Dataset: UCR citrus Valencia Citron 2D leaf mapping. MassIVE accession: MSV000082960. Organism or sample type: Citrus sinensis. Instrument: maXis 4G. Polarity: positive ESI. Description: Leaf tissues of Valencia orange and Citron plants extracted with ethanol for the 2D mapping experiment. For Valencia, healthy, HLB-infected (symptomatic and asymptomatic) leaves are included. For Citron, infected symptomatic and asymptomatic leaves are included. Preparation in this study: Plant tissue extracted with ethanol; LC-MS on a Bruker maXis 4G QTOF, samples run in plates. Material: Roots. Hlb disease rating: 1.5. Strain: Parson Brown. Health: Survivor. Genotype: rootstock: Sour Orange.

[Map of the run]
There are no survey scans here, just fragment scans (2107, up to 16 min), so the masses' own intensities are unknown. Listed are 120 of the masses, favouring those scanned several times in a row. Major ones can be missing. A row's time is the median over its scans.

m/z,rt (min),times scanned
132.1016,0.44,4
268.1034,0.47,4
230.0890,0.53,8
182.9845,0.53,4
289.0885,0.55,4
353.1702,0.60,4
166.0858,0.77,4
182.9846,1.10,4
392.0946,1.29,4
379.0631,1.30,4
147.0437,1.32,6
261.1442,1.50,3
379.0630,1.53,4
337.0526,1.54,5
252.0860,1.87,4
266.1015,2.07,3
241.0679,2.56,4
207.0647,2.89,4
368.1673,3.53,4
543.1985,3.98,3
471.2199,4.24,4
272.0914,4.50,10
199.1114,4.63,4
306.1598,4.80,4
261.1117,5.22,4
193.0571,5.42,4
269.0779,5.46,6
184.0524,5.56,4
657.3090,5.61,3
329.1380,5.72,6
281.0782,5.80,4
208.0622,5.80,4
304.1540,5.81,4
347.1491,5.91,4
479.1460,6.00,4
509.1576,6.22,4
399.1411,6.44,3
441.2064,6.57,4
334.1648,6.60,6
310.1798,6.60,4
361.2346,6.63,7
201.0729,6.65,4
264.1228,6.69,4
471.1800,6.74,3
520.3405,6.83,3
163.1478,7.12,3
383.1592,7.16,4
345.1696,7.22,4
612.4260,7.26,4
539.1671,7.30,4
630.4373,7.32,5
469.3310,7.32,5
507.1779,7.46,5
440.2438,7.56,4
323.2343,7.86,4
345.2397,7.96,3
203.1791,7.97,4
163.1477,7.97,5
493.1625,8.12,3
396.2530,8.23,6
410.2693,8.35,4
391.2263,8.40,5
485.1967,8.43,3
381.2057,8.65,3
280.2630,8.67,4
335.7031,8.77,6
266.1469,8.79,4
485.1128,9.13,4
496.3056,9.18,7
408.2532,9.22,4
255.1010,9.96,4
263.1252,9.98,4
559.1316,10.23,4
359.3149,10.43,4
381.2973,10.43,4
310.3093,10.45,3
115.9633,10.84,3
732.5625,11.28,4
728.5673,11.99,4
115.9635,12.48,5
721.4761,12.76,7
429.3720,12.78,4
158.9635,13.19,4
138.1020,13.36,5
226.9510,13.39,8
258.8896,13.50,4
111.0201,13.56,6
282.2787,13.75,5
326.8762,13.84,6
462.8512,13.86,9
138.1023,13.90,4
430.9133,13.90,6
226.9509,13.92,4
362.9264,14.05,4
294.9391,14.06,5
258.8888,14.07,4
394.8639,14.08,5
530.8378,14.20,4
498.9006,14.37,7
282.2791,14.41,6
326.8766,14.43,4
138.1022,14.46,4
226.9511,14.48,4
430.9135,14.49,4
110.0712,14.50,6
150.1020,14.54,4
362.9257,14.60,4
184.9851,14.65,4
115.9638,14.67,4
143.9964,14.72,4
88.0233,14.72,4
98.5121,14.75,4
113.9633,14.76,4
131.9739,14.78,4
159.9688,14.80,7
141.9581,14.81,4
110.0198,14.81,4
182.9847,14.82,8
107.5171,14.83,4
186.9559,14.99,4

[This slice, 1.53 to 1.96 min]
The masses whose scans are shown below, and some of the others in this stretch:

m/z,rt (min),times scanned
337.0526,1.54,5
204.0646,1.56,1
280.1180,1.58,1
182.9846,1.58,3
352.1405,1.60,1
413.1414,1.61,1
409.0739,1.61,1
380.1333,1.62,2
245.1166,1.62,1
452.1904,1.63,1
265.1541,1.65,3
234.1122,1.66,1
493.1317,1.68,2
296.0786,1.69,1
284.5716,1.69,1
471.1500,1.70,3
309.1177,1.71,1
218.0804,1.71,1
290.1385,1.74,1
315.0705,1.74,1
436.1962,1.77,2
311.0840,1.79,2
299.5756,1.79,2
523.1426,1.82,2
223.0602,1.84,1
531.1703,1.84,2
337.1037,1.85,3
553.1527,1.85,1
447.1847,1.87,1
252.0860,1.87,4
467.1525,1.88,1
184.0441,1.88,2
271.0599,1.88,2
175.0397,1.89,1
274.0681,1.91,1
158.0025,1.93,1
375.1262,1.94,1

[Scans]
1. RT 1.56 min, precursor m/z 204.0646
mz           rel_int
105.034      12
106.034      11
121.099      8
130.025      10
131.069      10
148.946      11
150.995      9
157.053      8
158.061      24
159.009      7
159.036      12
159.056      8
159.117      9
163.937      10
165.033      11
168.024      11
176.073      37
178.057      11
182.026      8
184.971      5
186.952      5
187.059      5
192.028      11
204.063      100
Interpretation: The ion is C11H10NO3+. A better scan would help confirm this.

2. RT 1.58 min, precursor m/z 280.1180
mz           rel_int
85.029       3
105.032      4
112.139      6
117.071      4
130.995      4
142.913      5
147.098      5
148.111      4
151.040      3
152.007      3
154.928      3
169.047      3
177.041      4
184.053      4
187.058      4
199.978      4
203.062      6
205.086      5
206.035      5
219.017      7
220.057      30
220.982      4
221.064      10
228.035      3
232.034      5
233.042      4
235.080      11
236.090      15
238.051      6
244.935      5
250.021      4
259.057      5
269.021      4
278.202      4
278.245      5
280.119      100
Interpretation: Neutral losses: C2H5NO2 to 205.086. Fragments with one fitting formula: 117.071 C9H9+, 85.029 C4H5O2+.

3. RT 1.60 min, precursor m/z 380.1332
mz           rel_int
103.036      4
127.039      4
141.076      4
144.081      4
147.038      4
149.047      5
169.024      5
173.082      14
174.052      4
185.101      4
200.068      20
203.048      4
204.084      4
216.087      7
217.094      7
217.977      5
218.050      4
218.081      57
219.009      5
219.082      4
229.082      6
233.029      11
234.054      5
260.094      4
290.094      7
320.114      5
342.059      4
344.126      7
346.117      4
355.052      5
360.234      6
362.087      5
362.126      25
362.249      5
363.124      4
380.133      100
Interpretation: Neutral losses: C6H10O5 to 218.081, C6H12O6 to 200.068. Fragments with one fitting formula: 144.081 C10H10N+.

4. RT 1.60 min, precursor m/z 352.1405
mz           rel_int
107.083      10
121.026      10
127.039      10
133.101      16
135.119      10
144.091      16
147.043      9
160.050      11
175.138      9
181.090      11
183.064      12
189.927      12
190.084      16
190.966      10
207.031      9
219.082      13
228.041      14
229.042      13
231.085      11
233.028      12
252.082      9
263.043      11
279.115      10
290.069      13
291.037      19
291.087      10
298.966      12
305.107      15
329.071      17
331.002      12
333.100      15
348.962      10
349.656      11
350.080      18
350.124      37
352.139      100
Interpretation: The ion is C17H22NO7+. A better scan would help confirm this.

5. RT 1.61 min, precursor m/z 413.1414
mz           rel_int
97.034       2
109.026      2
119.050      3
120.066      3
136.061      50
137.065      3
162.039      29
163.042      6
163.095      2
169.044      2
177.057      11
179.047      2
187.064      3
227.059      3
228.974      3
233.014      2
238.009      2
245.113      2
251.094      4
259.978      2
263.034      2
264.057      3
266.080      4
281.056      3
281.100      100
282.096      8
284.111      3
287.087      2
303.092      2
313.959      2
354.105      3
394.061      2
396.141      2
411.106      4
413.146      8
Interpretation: [M+H]+ of C15H20N6O8. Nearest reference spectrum N6-Threonylcarbamoyladenosine, CC(O)C(NC(=O)Nc1ncnc2c1ncn2C1OC(CO)C(O)C1O)C(=O)O; the fit is partial, so an isomer is as likely.
Peak assignments: 120.066 = C4H10NO3+ | 281.100 = C10H13N6O4+ | 413.146 = C15H21N6O8+ precursor

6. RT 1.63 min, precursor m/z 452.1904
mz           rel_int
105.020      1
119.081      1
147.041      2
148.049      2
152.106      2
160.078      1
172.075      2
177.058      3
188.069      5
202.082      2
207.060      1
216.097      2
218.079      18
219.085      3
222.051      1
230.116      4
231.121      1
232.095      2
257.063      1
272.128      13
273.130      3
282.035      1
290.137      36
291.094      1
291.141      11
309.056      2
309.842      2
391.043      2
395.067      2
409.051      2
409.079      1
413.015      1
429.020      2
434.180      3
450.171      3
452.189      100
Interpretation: Likely formula C22H29NO9 ([M+H]+, ion C22H30NO9+). Confidence 0.92. Likely class: Quinolines and derivatives.
Peak assignments: 152.106 = C9H14NO+ | 172.075 = C11H10NO+ | 230.116 = C14H16NO2+ | 232.095 = C13H14NO3+ | 272.128 = C16H18NO3+ | 290.137 = C16H20NO4+ | 434.180 = C22H28NO8+ (loss of H2O) | 452.189 = C22H30NO9+ precursor

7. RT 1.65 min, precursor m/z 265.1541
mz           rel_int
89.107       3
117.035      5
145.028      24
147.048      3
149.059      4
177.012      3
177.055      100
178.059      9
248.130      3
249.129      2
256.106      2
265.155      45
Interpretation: [M+H]+ of Feruloylputrescine (C14H20N2O3); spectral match. O(C)c1cc(C=CC(=O)NCCCCN)ccc1O Isomers are not excluded. Compound class: Phenylpropanoids and polyketides / Cinnamic acids and derivatives.
Peak assignments: 89.107 = C4H13N2+ (piece *NCCCCN) | 117.035 = C8H5O+ | 145.028 = C9H5O2+ | 149.059 = C9H9O2+ (piece *C=Cc1ccc(O)c(OC)c1) | 177.055 = C10H9O3+ feruloyl acylium | 248.130 = C14H18NO3+ (loss of NH3) | 265.155 = C14H21N2O3+ precursor

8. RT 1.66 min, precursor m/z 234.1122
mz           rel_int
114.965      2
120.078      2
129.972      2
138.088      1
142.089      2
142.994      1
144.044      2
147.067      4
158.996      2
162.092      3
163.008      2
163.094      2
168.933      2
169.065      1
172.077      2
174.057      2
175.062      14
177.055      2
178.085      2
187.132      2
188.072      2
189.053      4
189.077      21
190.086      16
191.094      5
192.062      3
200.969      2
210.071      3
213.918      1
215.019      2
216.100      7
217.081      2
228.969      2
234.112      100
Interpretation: Likely formula C13H15NO3 ([M+H]+, ion C13H16NO3+). Confidence 0.91. Likely class: Quinolines and derivatives.
Structure candidates for C13H15NO3 [M+H]+, most likely first: 0.28 6-hydroxy-2-[(2S)-2-hydroxypropyl]-1-methylquinolin-4-one, CC(O)Cc1cc(=O)c2cc(O)ccc2n1C | 0.72 other
Peak assignments: 144.044 = C9H6NO+ (loss of C4H10O2) | 162.092 = C10H12NO+ (loss of C3H4O2) | 169.065 = C12H9O+ | 177.055 = C10H9O3+ (loss of C3H7N) | 178.085 = C10H12NO2+ (loss of C3H4O) | 188.072 = C11H10NO2+ (loss of C2H6O) | 190.086 = C11H12NO2+ (loss of C2H4O) | 216.100 = C13H14NO2+ (loss of H2O) | 234.112 = C13H16NO3+ precursor

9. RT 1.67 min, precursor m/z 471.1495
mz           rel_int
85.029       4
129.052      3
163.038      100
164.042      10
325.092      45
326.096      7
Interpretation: Likely formula C21H26O12 ([M+H]+, ion C21H27O12+). Confidence 0.98.
Structure candidates for C21H26O12 [M+H]+, most likely first: 0.43 CC1OC(OCC2OC(Oc3ccc4ccc(=O)oc4c3)C(O)C(O)C2O)C(O)C(O)C1O | 0.06 CC1OC(OC2C(Oc3ccc4ccc(=O)oc4c3)OC(CO)C(O)C2O)C(O)C(O)C1O | 0.51 other
Peak assignments: 163.038 = C9H7O3+ | 325.092 = C15H17O8+

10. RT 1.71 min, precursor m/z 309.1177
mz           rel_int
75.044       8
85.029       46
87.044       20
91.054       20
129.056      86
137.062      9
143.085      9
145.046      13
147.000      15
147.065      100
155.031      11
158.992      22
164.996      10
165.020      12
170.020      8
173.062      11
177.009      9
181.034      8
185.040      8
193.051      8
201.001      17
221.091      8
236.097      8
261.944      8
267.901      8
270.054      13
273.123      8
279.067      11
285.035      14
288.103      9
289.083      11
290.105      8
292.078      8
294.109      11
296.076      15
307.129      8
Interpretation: Appears at about the same time as scan 7, and the two masses fit one molecule, C14H20N2O3, as [M+H]+ there and [M+2Na-H]+ here. From this scan alone: Best ion formula, uncertain: C12H21O9+. Confidence 0.75.
Peak assignments: 75.044 = C3H7O2+ | 85.029 = C4H5O2+ | 87.044 = C4H7O2+ | 91.054 = C7H7+ | 129.056 = C6H9O3+ | 143.085 = C11H11+ | 147.065 = C6H11O4+ | 158.992 = C5H3O6+ | 165.020 = C8H5O4+ | 181.034 = C5H9O7+ | 193.051 = C10H9O4+

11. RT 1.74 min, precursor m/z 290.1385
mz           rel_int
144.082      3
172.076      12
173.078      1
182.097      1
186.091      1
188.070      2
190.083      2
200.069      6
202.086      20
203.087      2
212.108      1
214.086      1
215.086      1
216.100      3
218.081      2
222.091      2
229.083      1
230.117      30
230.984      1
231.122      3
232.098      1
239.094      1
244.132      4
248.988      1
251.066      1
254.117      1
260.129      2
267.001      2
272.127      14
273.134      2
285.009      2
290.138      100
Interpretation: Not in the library, but it fragments like Dubinidine (COc1c2c(nc3ccccc13)OC(C(C)(O)CO)C2) offset by +14.0157 = +CH2. So [M+H]+ of C16H19NO4. The link is tentative.
Peak assignments: 172.076 = C11H10NO+ | 182.097 = C13H12N+ | 188.070 = C11H10NO2+ | 200.069 = C12H10NO2+ (loss of C4H10O2) | 202.086 = C12H12NO2+ (loss of C4H8O2) | 212.108 = C14H14NO+ (loss of C2H6O3) | 214.086 = C13H12NO2+ (loss of C3H8O2) | 218.081 = C12H12NO3+ (loss of C4H8O) | 222.091 = C15H12NO+ | 230.117 = C14H16NO2+ (loss of C2H4O2) | 232.098 = C13H14NO3+ (loss of C3H6O) | 244.132 = C15H18NO2+ (loss of CH2O2) | 254.117 = C16H16NO2+ (loss of 2 H2O) | 272.127 = C16H18NO3+ (loss of H2O) | 290.138 = C16H20NO4+ precursor

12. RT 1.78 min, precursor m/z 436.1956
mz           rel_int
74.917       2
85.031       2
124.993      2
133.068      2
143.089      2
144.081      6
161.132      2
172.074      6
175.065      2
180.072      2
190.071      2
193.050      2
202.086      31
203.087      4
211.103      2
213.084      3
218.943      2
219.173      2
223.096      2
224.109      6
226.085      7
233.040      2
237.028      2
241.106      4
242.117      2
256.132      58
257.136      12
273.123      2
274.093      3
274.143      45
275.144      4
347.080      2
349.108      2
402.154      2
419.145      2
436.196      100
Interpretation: Likely formula C22H29NO8 ([M+H]+, ion C22H30NO8+). Confidence 0.93. Likely class: Quinolines and derivatives.
Peak assignments: 144.081 = C10H10N+ | 172.074 = C11H10NO+ | 190.071 = C7H12NO5+ | 202.086 = C12H12NO2+ | 224.109 = C15H14NO+ | 226.085 = C14H12NO2+ | 241.106 = C12H17O5+ | 256.132 = C16H18NO2+ | 274.093 = C11H16NO7+ | 274.143 = C16H20NO3+ | 436.196 = C22H30NO8+ precursor

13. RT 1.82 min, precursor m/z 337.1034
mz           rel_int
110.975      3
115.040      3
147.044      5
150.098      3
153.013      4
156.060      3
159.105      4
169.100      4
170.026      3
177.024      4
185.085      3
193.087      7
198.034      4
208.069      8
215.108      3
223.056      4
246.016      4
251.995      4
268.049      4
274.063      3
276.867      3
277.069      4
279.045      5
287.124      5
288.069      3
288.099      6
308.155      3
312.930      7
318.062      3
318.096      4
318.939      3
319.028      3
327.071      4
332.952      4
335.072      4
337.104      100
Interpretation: Best ion formula, uncertain: C18H18NaO5+. A better scan would help confirm this.

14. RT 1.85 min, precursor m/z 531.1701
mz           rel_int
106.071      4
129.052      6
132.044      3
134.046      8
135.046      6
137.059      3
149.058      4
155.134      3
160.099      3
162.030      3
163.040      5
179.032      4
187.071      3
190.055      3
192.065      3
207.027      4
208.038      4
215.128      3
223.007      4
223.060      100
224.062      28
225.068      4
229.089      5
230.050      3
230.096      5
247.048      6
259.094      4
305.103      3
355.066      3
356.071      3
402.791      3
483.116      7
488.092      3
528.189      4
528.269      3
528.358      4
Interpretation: Likely formula C23H30O14 ([M+H]+, ion C23H31O14+). Confidence 0.73.
Structure candidates for C23H30O14 [M+H]+, most likely first: 0.11 COc1cc2ccc(=O)oc2c(OC2OC(COC3OC(C)C(O)C(O)C3O)C(O)C(O)C2O)c1OC | 0.06 COc1c(O)c(OC2OC(COC3OC(C)C(O)C(O)C3O)C(O)C(O)C2O)cc2oc(C)cc(=O)c12 | 0.05 2-methylchromone glycoside 1, COc1c(OC2OC(COC3OC(C)C(O)C(O)C3O)C(O)C(O)C2O)cc2oc(C)cc(=O)c2c1O | 0.78 other
Peak assignments: 163.040 = C9H7O3+ | 223.060 = C11H11O5+ | 483.116 = C21H23O13+

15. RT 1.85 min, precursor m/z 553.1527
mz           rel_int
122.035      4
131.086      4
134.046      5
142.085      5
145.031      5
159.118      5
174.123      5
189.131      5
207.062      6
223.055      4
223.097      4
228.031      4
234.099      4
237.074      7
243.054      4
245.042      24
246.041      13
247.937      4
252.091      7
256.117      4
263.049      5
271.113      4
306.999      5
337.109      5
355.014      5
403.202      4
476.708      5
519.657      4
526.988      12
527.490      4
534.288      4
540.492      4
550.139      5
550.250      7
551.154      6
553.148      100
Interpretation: Comes out with scan 14, and together they fit one molecule, C23H30O14, as [M+H]+ there and [M+Na]+ here. So this ion is probably C23H30NaO14+.

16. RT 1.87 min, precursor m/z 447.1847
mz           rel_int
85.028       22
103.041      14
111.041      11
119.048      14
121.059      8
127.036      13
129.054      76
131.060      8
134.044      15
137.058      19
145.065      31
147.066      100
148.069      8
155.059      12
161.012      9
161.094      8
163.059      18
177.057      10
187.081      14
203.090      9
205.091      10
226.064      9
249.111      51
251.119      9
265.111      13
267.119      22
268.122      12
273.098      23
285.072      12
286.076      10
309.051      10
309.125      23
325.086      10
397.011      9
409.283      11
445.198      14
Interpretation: Likely formula C20H30O11 ([M+H]+, ion C20H31O11+). Confidence 0.93.
Peak assignments: 85.028 = C4H5O2+ | 119.048 = C8H7O+ | 129.054 = C6H9O3+ | 145.065 = C10H9O+ | 147.066 = C6H11O4+ | 163.059 = C6H11O5+ | 203.090 = C9H15O5+ | 249.111 = C14H17O4+ | 273.098 = C12H17O7+

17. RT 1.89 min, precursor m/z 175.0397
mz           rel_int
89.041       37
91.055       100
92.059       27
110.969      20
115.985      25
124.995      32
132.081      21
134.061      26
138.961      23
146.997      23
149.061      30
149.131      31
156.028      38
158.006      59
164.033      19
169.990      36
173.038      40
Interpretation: No confident match or formula.

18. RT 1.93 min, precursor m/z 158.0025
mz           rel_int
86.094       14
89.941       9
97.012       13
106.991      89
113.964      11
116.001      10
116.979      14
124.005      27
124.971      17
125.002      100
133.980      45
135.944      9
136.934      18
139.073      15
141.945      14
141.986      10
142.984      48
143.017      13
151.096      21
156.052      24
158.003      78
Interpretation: Likely inorganic or metal-containing ion. A better scan would help confirm this. Confidence 0.78.

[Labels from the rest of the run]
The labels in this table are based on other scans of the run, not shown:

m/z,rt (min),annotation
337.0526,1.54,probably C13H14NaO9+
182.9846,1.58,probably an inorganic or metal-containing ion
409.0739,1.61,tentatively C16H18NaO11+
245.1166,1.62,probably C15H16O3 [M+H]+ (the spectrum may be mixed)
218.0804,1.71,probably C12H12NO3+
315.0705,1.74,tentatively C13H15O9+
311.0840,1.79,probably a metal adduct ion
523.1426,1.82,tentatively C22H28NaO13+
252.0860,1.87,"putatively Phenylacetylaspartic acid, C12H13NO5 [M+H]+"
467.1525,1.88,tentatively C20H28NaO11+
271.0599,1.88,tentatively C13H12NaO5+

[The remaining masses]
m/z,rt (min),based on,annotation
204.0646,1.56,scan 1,probably C11H10NO3+
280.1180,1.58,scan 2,unlabelled
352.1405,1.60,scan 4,probably C17H22NO7+
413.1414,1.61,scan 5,"tentatively N6-Threonylcarbamoyladenosine or an isomer, C15H20N6O8 [M+H]+"
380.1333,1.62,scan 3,unlabelled
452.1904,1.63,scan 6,probably C22H29NO9 [M+H]+
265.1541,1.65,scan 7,"putatively Feruloylputrescine, C14H20N2O3 [M+H]+"
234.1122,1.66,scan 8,probably C13H15NO3 [M+H]+
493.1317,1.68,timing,probably [M+Na]+ of the molecule that gives 471.1500 (C21H26O12)
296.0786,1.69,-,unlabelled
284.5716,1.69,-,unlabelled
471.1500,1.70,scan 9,probably C21H26O12 [M+H]+
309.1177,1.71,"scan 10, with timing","tentatively C12H21O9+, though it may just be [M+2Na-H]+ of the molecule that gives 265.1541 (putatively Feruloylputrescine)"
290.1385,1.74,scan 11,probably C16H19NO4 [M+H]+
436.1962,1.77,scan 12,probably C22H29NO8 [M+H]+
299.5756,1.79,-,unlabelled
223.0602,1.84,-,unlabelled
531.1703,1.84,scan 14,probably C23H30O14 [M+H]+
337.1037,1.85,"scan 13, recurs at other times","tentatively C18H18NaO5+ (perhaps background, or a peak's tail)"
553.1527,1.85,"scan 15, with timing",probably [M+Na]+ of the molecule that gives 531.1703 (C23H30O14)
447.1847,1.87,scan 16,probably C20H30O11 [M+H]+
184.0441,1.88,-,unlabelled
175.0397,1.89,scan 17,unlabelled
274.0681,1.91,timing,probably [M+Na]+ of the molecule that gives 252.0860 (putatively Phenylacetylaspartic acid)
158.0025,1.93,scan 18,probably an inorganic or metal-containing ion
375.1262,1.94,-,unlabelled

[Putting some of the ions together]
- At 1.70 min, 2 masses probably come from one molecule, C21H26O12: 471.1500 [M+H]+ and 493.1317 [M+Na]+.
- At 1.84 min, 2 masses probably come from one molecule, C23H30O14: 531.1703 [M+H]+ and 553.1527 [M+Na]+.
- At 1.87 min, 2 masses probably come from one molecule, putatively Phenylacetylaspartic acid (C12H13NO5): 252.0860 [M+H]+ and 274.0681 [M+Na]+.